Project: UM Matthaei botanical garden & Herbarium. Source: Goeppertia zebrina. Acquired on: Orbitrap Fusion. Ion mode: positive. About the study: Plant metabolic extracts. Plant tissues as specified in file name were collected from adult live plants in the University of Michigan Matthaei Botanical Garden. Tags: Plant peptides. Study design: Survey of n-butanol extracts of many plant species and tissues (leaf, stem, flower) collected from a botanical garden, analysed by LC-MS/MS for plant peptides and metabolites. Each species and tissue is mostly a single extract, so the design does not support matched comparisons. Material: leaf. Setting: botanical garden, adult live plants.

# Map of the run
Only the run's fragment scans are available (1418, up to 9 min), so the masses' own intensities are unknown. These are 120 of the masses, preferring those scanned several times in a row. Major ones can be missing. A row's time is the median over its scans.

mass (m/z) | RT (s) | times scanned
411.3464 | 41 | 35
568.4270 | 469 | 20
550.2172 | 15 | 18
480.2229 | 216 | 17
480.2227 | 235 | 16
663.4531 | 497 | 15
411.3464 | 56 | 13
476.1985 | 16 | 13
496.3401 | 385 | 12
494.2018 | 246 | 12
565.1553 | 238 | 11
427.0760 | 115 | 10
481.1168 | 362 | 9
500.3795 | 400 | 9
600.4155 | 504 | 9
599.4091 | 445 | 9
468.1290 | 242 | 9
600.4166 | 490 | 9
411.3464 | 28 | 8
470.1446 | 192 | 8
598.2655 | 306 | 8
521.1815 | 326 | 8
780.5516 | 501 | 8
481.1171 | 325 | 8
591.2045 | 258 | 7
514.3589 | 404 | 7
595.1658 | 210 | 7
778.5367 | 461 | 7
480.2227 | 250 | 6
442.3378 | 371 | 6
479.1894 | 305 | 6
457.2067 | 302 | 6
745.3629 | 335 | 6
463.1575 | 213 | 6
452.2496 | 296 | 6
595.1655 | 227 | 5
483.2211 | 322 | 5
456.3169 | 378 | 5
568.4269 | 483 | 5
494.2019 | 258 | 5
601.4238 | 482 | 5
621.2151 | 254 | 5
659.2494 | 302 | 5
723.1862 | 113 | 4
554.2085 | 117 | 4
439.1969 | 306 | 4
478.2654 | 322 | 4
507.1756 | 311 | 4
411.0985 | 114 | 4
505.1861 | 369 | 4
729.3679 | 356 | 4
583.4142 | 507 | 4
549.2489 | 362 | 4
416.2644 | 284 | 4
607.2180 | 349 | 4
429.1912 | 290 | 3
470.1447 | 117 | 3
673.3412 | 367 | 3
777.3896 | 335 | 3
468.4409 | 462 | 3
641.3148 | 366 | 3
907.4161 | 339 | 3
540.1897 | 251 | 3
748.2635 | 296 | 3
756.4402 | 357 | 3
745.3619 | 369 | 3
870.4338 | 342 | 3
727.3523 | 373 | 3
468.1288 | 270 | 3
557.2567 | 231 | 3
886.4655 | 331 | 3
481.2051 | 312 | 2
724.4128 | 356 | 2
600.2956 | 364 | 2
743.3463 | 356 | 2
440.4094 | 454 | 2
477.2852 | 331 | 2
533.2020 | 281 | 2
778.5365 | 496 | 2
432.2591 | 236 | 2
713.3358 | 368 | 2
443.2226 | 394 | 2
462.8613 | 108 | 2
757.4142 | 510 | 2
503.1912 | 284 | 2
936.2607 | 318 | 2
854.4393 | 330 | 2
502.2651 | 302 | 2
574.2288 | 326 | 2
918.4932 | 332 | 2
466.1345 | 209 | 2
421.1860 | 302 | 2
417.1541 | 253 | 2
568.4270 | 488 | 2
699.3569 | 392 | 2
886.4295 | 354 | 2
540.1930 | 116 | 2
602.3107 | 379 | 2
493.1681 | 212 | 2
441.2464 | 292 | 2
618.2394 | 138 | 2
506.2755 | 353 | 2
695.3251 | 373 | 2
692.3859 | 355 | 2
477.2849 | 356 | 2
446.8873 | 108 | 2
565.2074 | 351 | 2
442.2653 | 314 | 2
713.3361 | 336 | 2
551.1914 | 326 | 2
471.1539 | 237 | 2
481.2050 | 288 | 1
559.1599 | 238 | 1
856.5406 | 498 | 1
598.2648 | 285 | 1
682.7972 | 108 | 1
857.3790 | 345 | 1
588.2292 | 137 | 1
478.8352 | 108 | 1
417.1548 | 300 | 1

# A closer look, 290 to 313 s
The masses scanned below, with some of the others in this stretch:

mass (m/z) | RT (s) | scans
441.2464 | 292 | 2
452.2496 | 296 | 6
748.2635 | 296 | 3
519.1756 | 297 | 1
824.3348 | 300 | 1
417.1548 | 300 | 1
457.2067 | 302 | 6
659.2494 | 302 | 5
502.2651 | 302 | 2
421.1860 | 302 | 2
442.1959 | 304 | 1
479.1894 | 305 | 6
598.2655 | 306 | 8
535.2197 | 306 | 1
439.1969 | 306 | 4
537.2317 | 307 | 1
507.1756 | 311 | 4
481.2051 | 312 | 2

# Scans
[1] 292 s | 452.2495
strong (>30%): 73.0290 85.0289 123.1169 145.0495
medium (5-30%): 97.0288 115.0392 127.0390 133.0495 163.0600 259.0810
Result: Likely formula C20H34O10 ([M+NH4]+, ion C20H38NO10+). (p = 0.99).
Peak formulas, by exact mass: m/z 163.0600 C6H11O5+; m/z 145.0495 C6H9O4+; m/z 133.0495 C5H9O4+; m/z 127.0390 C6H7O3+; m/z 123.1169 C9H15+; m/z 115.0392 C5H7O3+; m/z 97.0288 C5H5O2+; m/z 85.0289 C4H5O2+; m/z 73.0290 C3H5O2+

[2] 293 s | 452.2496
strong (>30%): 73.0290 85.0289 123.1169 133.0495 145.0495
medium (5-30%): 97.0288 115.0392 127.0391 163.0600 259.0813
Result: Likely formula C20H34O10 ([M+NH4]+, ion C20H38NO10+). (p = 0.99).
Peak formulas, by exact mass: m/z 163.0600 C6H11O5+; m/z 145.0495 C6H9O4+; m/z 133.0495 C5H9O4+; m/z 127.0391 C6H7O3+; m/z 123.1169 C9H15+; m/z 115.0392 C5H7O3+; m/z 97.0288 C5H5O2+; m/z 85.0289 C4H5O2+; m/z 73.0290 C3H5O2+

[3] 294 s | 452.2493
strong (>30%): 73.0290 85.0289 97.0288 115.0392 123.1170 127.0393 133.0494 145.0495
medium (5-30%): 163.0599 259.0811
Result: Likely formula C20H34O10 ([M+NH4]+, ion C20H38NO10+). (p = 0.99).
Peak formulas, by exact mass: m/z 163.0599 C6H11O5+; m/z 145.0495 C6H9O4+; m/z 133.0494 C5H9O4+; m/z 127.0393 C6H7O3+; m/z 123.1170 C9H15+; m/z 115.0392 C5H7O3+; m/z 97.0288 C5H5O2+; m/z 85.0289 C4H5O2+; m/z 73.0290 C3H5O2+

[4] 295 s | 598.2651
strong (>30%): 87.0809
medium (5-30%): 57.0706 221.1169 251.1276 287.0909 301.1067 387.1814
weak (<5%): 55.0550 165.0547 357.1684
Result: Formula candidates: C32H40NO10+ 0.63. Under C32H40NO10+: assigned product ions: 387.1814 C22H27O6+, 301.1067 C17H17O5+, 287.0909 C16H15O5+, 251.1276 C14H19O4+, 221.1169 C13H17O3+, 87.0809 C5H11O+, 57.0706 C4H9+, 55.0550 C4H7+.

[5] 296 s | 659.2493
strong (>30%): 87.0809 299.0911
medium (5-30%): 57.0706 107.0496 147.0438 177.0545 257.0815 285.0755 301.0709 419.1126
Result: Formula candidates: C37H39O11+ 0.54. Top candidate: [M+H]+ of C37H38O11. Under C37H39O11+: fragment formulas: 419.1126 C24H19O7+, 301.0709 C16H13O6+, 299.0911 C17H15O5+, 285.0755 C16H13O5+, 257.0815 C15H13O4+, 177.0545 C10H9O3+, 147.0438 C9H7O2+, 107.0496 C7H7O+, 87.0809 C5H11O+, 57.0706 C4H9+.

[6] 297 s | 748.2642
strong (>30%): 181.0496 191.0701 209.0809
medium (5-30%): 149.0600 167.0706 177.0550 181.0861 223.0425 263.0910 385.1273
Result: Formula candidates: C32H46NO19+ 0.70. Top candidate: [M+NH4]+ of C32H42O19. Under C32H46NO19+: peaks explained: 385.1273 C21H21O7+, 263.0910 C14H15O5+, 209.0809 C11H13O4+, 191.0701 C11H11O3+, 181.0861 C10H13O3+, 181.0496 C9H9O4+, 177.0550 C10H9O3+, 167.0706 C9H11O3+, 149.0600 C9H9O2+.

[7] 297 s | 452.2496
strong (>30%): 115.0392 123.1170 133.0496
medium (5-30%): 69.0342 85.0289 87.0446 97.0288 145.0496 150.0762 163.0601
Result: Likely formula C20H34O10 ([M+NH4]+, ion C20H38NO10+). (p = 0.99).
Peak formulas, by exact mass: m/z 163.0601 C6H11O5+; m/z 150.0762 C5H12NO4+; m/z 145.0496 C6H9O4+; m/z 133.0496 C5H9O4+; m/z 123.1170 C9H15+; m/z 115.0392 C5H7O3+; m/z 97.0288 C5H5O2+; m/z 87.0446 C4H7O2+; m/z 85.0289 C4H5O2+; m/z 69.0342 C4H5O+

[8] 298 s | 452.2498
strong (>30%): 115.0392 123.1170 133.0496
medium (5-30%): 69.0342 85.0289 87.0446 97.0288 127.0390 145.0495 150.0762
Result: Likely formula C20H34O10 ([M+NH4]+, ion C20H38NO10+). (p = 0.99).
Peak formulas, by exact mass: m/z 150.0762 C5H12NO4+; m/z 145.0495 C6H9O4+; m/z 133.0496 C5H9O4+; m/z 127.0390 C6H7O3+; m/z 123.1170 C9H15+; m/z 115.0392 C5H7O3+; m/z 97.0288 C5H5O2+; m/z 87.0446 C4H7O2+; m/z 85.0289 C4H5O2+; m/z 69.0342 C4H5O+

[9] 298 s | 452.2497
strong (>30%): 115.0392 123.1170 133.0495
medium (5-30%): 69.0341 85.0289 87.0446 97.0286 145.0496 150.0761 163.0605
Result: Likely formula C20H34O10 ([M+NH4]+, ion C20H38NO10+). (p = 0.99).
Peak formulas, by exact mass: m/z 163.0605 C6H11O5+; m/z 150.0761 C5H12NO4+; m/z 145.0496 C6H9O4+; m/z 133.0495 C5H9O4+; m/z 123.1170 C9H15+; m/z 115.0392 C5H7O3+; m/z 97.0286 C5H5O2+; m/z 87.0446 C4H7O2+; m/z 85.0289 C4H5O2+; m/z 69.0341 C4H5O+

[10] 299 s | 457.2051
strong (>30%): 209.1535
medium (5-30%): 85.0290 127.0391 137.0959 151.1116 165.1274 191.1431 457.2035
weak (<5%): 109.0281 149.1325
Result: Ion formula C22H33O10+; adduct and structure open. (p = 0.99). Class: Fatty Acyls.
Peak formulas, by exact mass: m/z 457.2035 precursor; m/z 209.1535 C13H21O2+; m/z 191.1431 C13H19O+; m/z 165.1274 C11H17O+; m/z 151.1116 C10H15O+; m/z 149.1325 C11H17+; m/z 137.0959 C9H13O+; m/z 127.0391 C6H7O3+; m/z 85.0290 C4H5O2+

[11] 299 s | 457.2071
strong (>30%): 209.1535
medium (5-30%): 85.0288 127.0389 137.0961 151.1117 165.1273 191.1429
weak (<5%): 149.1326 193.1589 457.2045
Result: Ion formula C22H33O10+; adduct and structure open. (p = 0.99).
Peak formulas, by exact mass: m/z 457.2045 precursor; m/z 209.1535 C13H21O2+; m/z 191.1429 C13H19O+; m/z 165.1273 C11H17O+; m/z 151.1117 C10H15O+; m/z 137.0961 C9H13O+; m/z 127.0389 C6H7O3+; m/z 85.0288 C4H5O2+

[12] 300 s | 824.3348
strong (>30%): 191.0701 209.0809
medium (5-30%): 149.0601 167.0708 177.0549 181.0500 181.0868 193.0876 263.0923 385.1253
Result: Likely formula C39H50O18 ([M+NH4]+, ion C39H54NO18+). (p = 0.95). Class: Lignan glycosides.
Peak formulas, by exact mass: m/z 263.0923 C14H15O5+; m/z 209.0809 C11H13O4+; m/z 191.0701 C11H11O3+; m/z 181.0868 C10H13O3+; m/z 181.0500 C9H9O4+; m/z 177.0549 C10H9O3+; m/z 167.0708 C9H11O3+; m/z 149.0601 C9H9O2+
Ranked candidates for C39H50O18 [M+NH4]+: 9% COc1cc(C2OCC3C(c4cc(OC)c(OC(CO)C(O)c5cc(OC)c(OC6OC(CO)C(O)C(O)C6O)c(OC)c5)c(OC)c4)OCC23)cc(OC)c1O; 7% COc1cc(C(O)C(CO)Oc2c(OC)cc(C3OCC4C(c5cc(OC)c(OC6OC(CO)C(O)C(O)C6O)c(OC)c5)OCC34)cc2OC)cc(OC)c1O; 84% something else

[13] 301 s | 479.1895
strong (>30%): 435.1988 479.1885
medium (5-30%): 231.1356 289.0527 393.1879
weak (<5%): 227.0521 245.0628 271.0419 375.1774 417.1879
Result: Likely formula C22H32O10 ([M+Na]+, ion C22H32NaO10+). (p = 0.97).
Peak formulas, by exact mass: m/z 479.1885 precursor; m/z 435.1988 C21H32NaO8+; m/z 417.1879 C21H30NaO7+; m/z 393.1879 C19H30NaO7+; m/z 375.1774 C19H28NaO6+; m/z 289.0527 C9H14NaO9+; m/z 271.0419 C9H12NaO8+; m/z 231.1356 C13H20NaO2+
Ranked candidates for C22H32O10 [M+Na]+: 16% CC1=CC(=O)CC(C)(C)C1C=CC(C)OC1OC(COC(=O)CC(=O)O)C(O)C(O)C1O (in silico); 84% something else

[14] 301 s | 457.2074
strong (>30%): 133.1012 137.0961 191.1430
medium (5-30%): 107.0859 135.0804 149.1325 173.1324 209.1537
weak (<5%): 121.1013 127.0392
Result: Comes out with scan 13, and the two masses fit one molecule, C22H32O10, as [M+Na]+ there and [M+H]+ here. The ion is then C22H33O10+.
Peak formulas, by exact mass: m/z 209.1537 C13H21O2+; m/z 191.1430 C13H19O+; m/z 173.1324 C13H17+; m/z 149.1325 C11H17+; m/z 137.0961 C9H13O+; m/z 135.0804 C9H11O+; m/z 133.1012 C10H13+; m/z 107.0859 C8H11+

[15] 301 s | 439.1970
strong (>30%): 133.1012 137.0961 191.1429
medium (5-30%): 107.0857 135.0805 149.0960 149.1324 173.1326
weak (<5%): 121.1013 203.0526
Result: Ion formula C22H31O9+; adduct and structure open. (p = 0.94).
Peak formulas, by exact mass: m/z 191.1429 C13H19O+; m/z 173.1326 C13H17+; m/z 149.1324 C11H17+; m/z 149.0960 C10H13O+; m/z 137.0961 C9H13O+; m/z 135.0805 C9H11O+; m/z 133.1012 C10H13+; m/z 121.1013 C9H13+; m/z 107.0857 C8H11+

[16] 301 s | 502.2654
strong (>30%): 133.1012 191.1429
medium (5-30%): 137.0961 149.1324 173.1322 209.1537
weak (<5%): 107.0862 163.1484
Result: Likely formula C24H36O10 ([M+NH4]+, ion C24H40NO10+). (p = 0.99). Class: Fatty Acyls.
Peak formulas, by exact mass: m/z 209.1537 C13H21O2+; m/z 191.1429 C13H19O+; m/z 173.1322 C13H17+; m/z 149.1324 C11H17+; m/z 137.0961 C9H13O+; m/z 133.1012 C10H13+

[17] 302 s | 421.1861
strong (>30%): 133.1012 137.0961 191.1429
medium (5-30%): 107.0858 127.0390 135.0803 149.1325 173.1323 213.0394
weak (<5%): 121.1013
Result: Ion formula C22H29O8+; adduct and structure open. (p = 0.93).
Peak formulas, by exact mass: m/z 213.0394 C9H9O6+; m/z 191.1429 C13H19O+; m/z 173.1323 C13H17+; m/z 149.1325 C11H17+; m/z 137.0961 C9H13O+; m/z 135.0803 C9H11O+; m/z 133.1012 C10H13+; m/z 127.0390 C6H7O3+; m/z 121.1013 C9H13+; m/z 107.0858 C8H11+

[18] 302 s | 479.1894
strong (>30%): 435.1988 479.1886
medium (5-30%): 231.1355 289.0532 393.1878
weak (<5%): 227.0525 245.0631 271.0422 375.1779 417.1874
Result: Likely formula C22H32O10 ([M+Na]+, ion C22H32NaO10+). (p = 0.97).
Peak formulas, by exact mass: m/z 479.1886 precursor; m/z 435.1988 C21H32NaO8+; m/z 417.1874 C21H30NaO7+; m/z 393.1878 C19H30NaO7+; m/z 289.0532 C9H14NaO9+; m/z 271.0422 C9H12NaO8+; m/z 231.1355 C13H20NaO2+
Ranked candidates for C22H32O10 [M+Na]+: 16% CC1=CC(=O)CC(C)(C)C1C=CC(C)OC1OC(COC(=O)CC(=O)O)C(O)C(O)C1O (in silico); 84% something else

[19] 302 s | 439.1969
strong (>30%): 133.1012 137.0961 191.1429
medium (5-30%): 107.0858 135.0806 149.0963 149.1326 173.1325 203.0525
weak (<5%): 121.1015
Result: Ion formula C22H31O9+; adduct and structure open. (p = 0.94).
Peak formulas, by exact mass: m/z 191.1429 C13H19O+; m/z 173.1325 C13H17+; m/z 149.1326 C11H17+; m/z 149.0963 C10H13O+; m/z 137.0961 C9H13O+; m/z 135.0806 C9H11O+; m/z 133.1012 C10H13+; m/z 121.1015 C9H13+; m/z 107.0858 C8H11+

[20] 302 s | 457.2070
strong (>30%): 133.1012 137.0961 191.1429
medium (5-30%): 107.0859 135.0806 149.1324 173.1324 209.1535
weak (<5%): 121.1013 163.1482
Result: Appears at about the same time as scan 13, and the two masses fit one molecule, C22H32O10, as [M+Na]+ there and [M+H]+ here. So this ion is probably C22H33O10+.
Peak formulas, by exact mass: m/z 209.1535 C13H21O2+; m/z 191.1429 C13H19O+; m/z 173.1324 C13H17+; m/z 163.1482 C12H19+; m/z 149.1324 C11H17+; m/z 137.0961 C9H13O+; m/z 135.0806 C9H11O+; m/z 133.1012 C10H13+; m/z 107.0859 C8H11+

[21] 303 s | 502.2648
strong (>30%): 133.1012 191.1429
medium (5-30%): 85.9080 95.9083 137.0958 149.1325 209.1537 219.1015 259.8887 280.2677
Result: Likely formula C24H36O10 ([M+NH4]+, ion C24H40NO10+). (p = 0.97).
Peak formulas, by exact mass: m/z 219.1015 C13H15O3+; m/z 209.1537 C13H21O2+; m/z 191.1429 C13H19O+; m/z 149.1325 C11H17+; m/z 137.0958 C9H13O+; m/z 133.1012 C10H13+

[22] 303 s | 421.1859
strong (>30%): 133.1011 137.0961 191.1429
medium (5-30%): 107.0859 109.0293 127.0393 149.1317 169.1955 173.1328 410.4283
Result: Ion formula C22H29O8+; adduct and structure open. (p = 0.93).
Peak formulas, by exact mass: m/z 191.1429 C13H19O+; m/z 173.1328 C13H17+; m/z 149.1317 C11H17+; m/z 137.0961 C9H13O+; m/z 133.1011 C10H13+; m/z 127.0393 C6H7O3+; m/z 109.0293 C6H5O2+; m/z 107.0859 C8H11+

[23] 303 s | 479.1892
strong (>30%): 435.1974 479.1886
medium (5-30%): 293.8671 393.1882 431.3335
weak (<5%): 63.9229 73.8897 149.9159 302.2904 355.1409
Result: Ion formula probably C22H32NaO10+. (p = 0.74).
Peak formulas, by exact mass: m/z 479.1886 precursor; m/z 435.1974 C21H32NaO8+; m/z 393.1882 C19H30NaO7+; m/z 355.1409 C17H23O8+

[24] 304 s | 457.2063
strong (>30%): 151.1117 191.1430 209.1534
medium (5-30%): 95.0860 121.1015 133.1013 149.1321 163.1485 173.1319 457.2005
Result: Appears at about the same time as scan 13, and the two masses fit one molecule, C22H32O10, as [M+Na]+ there and [M+H]+ here. So this ion is probably C22H33O10+.
Peak formulas, by exact mass: m/z 209.1534 C13H21O2+; m/z 191.1430 C13H19O+; m/z 173.1319 C13H17+; m/z 163.1485 C12H19+; m/z 151.1117 C10H15O+; m/z 149.1321 C11H17+; m/z 133.1013 C10H13+; m/z 121.1015 C9H13+; m/z 95.0860 C7H11+
Ranked candidates for C22H32O10 [M+H]+: 14% CC1=CC(=O)CC(C)(C)C1C=CC(C)OC1OC(COC(=O)CC(=O)O)C(O)C(O)C1O (in silico); 86% something else

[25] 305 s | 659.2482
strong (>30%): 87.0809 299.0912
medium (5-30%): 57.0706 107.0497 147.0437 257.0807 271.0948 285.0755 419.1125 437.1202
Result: Fragments with one fitting formula: 107.0497 C7H7O+, 87.0809 C5H11O+, 57.0706 C4H9+.

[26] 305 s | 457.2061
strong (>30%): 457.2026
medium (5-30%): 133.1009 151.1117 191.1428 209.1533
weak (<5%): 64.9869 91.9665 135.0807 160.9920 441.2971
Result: Elutes with scan 13, and together they fit one molecule, C22H32O10, as [M+Na]+ there and [M+H]+ here. From this scan alone: Mass differences fit C12H20O10 to 133.1009. Fragments with one fitting formula: 135.0807 C9H11O+, 133.1009 C10H13+.

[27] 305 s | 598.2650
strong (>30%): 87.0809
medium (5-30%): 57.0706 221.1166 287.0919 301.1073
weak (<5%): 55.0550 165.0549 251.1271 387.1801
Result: Ion formula probably C29H42NO12+. What was isolated is the M+2 isotope of that ion. (p = 0.63)

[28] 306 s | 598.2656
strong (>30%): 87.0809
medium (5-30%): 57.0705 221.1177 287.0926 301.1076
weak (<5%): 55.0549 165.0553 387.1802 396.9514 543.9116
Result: Formula candidates: C32H40NO10+ 0.47. Fragments with one fitting formula: 87.0809 C5H11O+, 57.0705 C4H9+.

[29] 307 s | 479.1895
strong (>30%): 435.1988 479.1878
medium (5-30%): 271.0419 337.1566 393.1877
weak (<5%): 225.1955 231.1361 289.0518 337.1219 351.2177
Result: Likely formula C22H32O10 ([M+Na]+, ion C22H32NaO10+). (p = 0.93).
Peak formulas, by exact mass: m/z 479.1878 precursor; m/z 435.1988 C21H32NaO8+; m/z 393.1877 C19H30NaO7+; m/z 351.2177 C20H31O5+; m/z 289.0518 C9H14NaO9+; m/z 271.0419 C9H12NaO8+; m/z 231.1361 C13H20NaO2+
Ranked candidates for C22H32O10 [M+Na]+: 16% CC1=CC(=O)CC(C)(C)C1C=CC(C)OC1OC(COC(=O)CC(=O)O)C(O)C(O)C1O (in silico); 84% something else

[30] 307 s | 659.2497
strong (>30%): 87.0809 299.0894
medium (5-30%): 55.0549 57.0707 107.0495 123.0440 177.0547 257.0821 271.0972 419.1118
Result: Fragments with one fitting formula: 107.0495 C7H7O+, 87.0809 C5H11O+, 57.0707 C4H9+, 55.0549 C4H7+.

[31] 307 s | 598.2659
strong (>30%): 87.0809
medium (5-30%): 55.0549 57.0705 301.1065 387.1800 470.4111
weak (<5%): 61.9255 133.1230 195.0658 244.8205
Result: Ion formula probably C29H42NO12+. What was isolated is the M+2 isotope of that ion. (p = 0.68)

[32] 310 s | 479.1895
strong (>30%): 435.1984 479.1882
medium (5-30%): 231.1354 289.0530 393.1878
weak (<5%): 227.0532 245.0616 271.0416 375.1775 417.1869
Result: Likely formula C22H32O10 ([M+Na]+, ion C22H32NaO10+). (p = 0.97).
Peak formulas, by exact mass: m/z 479.1882 precursor; m/z 435.1984 C21H32NaO8+; m/z 393.1878 C19H30NaO7+; m/z 375.1775 C19H28NaO6+; m/z 289.0530 C9H14NaO9+; m/z 271.0416 C9H12NaO8+; m/z 231.1354 C13H20NaO2+
Ranked candidates for C22H32O10 [M+Na]+: 16% CC1=CC(=O)CC(C)(C)C1C=CC(C)OC1OC(COC(=O)CC(=O)O)C(O)C(O)C1O (in silico); 84% something else

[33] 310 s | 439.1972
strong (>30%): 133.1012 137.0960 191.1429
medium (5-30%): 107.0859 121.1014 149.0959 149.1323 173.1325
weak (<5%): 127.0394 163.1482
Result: Ion formula C22H31O9+; adduct and structure open. (p = 0.94).
Peak formulas, by exact mass: m/z 191.1429 C13H19O+; m/z 173.1325 C13H17+; m/z 149.1323 C11H17+; m/z 149.0959 C10H13O+; m/z 137.0960 C9H13O+; m/z 133.1012 C10H13+; m/z 121.1014 C9H13+; m/z 107.0859 C8H11+

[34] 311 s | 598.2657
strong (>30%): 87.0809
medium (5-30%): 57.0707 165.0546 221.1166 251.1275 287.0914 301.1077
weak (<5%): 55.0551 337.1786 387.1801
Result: Formula candidates: C32H40NO10+ 0.39. Fragments with one fitting formula: 87.0809 C5H11O+, 57.0707 C4H9+.

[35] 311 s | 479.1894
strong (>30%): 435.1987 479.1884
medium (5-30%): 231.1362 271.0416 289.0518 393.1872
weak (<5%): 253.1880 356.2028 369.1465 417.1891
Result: Likely formula C22H32O10 ([M+Na]+, ion C22H32NaO10+). (p = 0.95).
Peak formulas, by exact mass: m/z 479.1884 precursor; m/z 435.1987 C21H32NaO8+; m/z 417.1891 C21H30NaO7+; m/z 393.1872 C19H30NaO7+; m/z 289.0518 C9H14NaO9+; m/z 271.0416 C9H12NaO8+; m/z 231.1362 C13H20NaO2+
Ranked candidates for C22H32O10 [M+Na]+: 16% CC1=CC(=O)CC(C)(C)C1C=CC(C)OC1OC(COC(=O)CC(=O)O)C(O)C(O)C1O (in silico); 84% something else

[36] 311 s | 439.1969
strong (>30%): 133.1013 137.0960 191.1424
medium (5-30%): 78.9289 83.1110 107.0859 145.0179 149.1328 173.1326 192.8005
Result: Ion formula C22H31O9+; adduct and structure open. (p = 0.94).
Peak formulas, by exact mass: m/z 191.1424 C13H19O+; m/z 173.1326 C13H17+; m/z 149.1328 C11H17+; m/z 137.0960 C9H13O+; m/z 133.1013 C10H13+; m/z 107.0859 C8H11+

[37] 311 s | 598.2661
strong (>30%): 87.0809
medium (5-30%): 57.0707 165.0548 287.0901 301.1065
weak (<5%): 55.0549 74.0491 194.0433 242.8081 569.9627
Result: Formula candidates: C27H45NNaO10S+ 0.13. Fragments with one fitting formula: 87.0809 C5H11O+, 57.0707 C4H9+.

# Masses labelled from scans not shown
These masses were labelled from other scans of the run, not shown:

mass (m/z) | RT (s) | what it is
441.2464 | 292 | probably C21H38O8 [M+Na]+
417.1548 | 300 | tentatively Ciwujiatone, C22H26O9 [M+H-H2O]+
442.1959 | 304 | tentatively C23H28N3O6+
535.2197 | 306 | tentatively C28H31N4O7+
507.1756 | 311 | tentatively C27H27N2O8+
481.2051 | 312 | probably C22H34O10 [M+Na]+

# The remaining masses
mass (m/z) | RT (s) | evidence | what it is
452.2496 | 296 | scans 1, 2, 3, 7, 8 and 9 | probably C20H34O10 [M+NH4]+
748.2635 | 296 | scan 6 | unknown
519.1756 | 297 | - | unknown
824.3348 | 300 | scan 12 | probably C39H50O18 [M+NH4]+
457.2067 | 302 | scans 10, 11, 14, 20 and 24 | probably C22H32O10 [M+H]+
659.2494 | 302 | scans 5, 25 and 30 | unknown
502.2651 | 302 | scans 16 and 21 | probably C24H36O10 [M+NH4]+
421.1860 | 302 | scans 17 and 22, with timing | probably [M+H-2H2O]+ of the molecule that gives 457.2067 (C22H32O10)
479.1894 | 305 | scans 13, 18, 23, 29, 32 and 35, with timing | probably [M+Na]+ of the molecule that gives 457.2067 (C22H32O10)
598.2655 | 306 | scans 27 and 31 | perhaps an isotope peak of C29H42NO12+
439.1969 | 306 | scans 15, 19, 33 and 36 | C22H31O9+
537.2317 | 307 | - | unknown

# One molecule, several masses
- At 302 s, 3 masses probably come from one molecule, C22H32O10: 457.2067 [M+H]+, 479.1894 [M+Na]+ and 421.1860 [M+H-2H2O]+.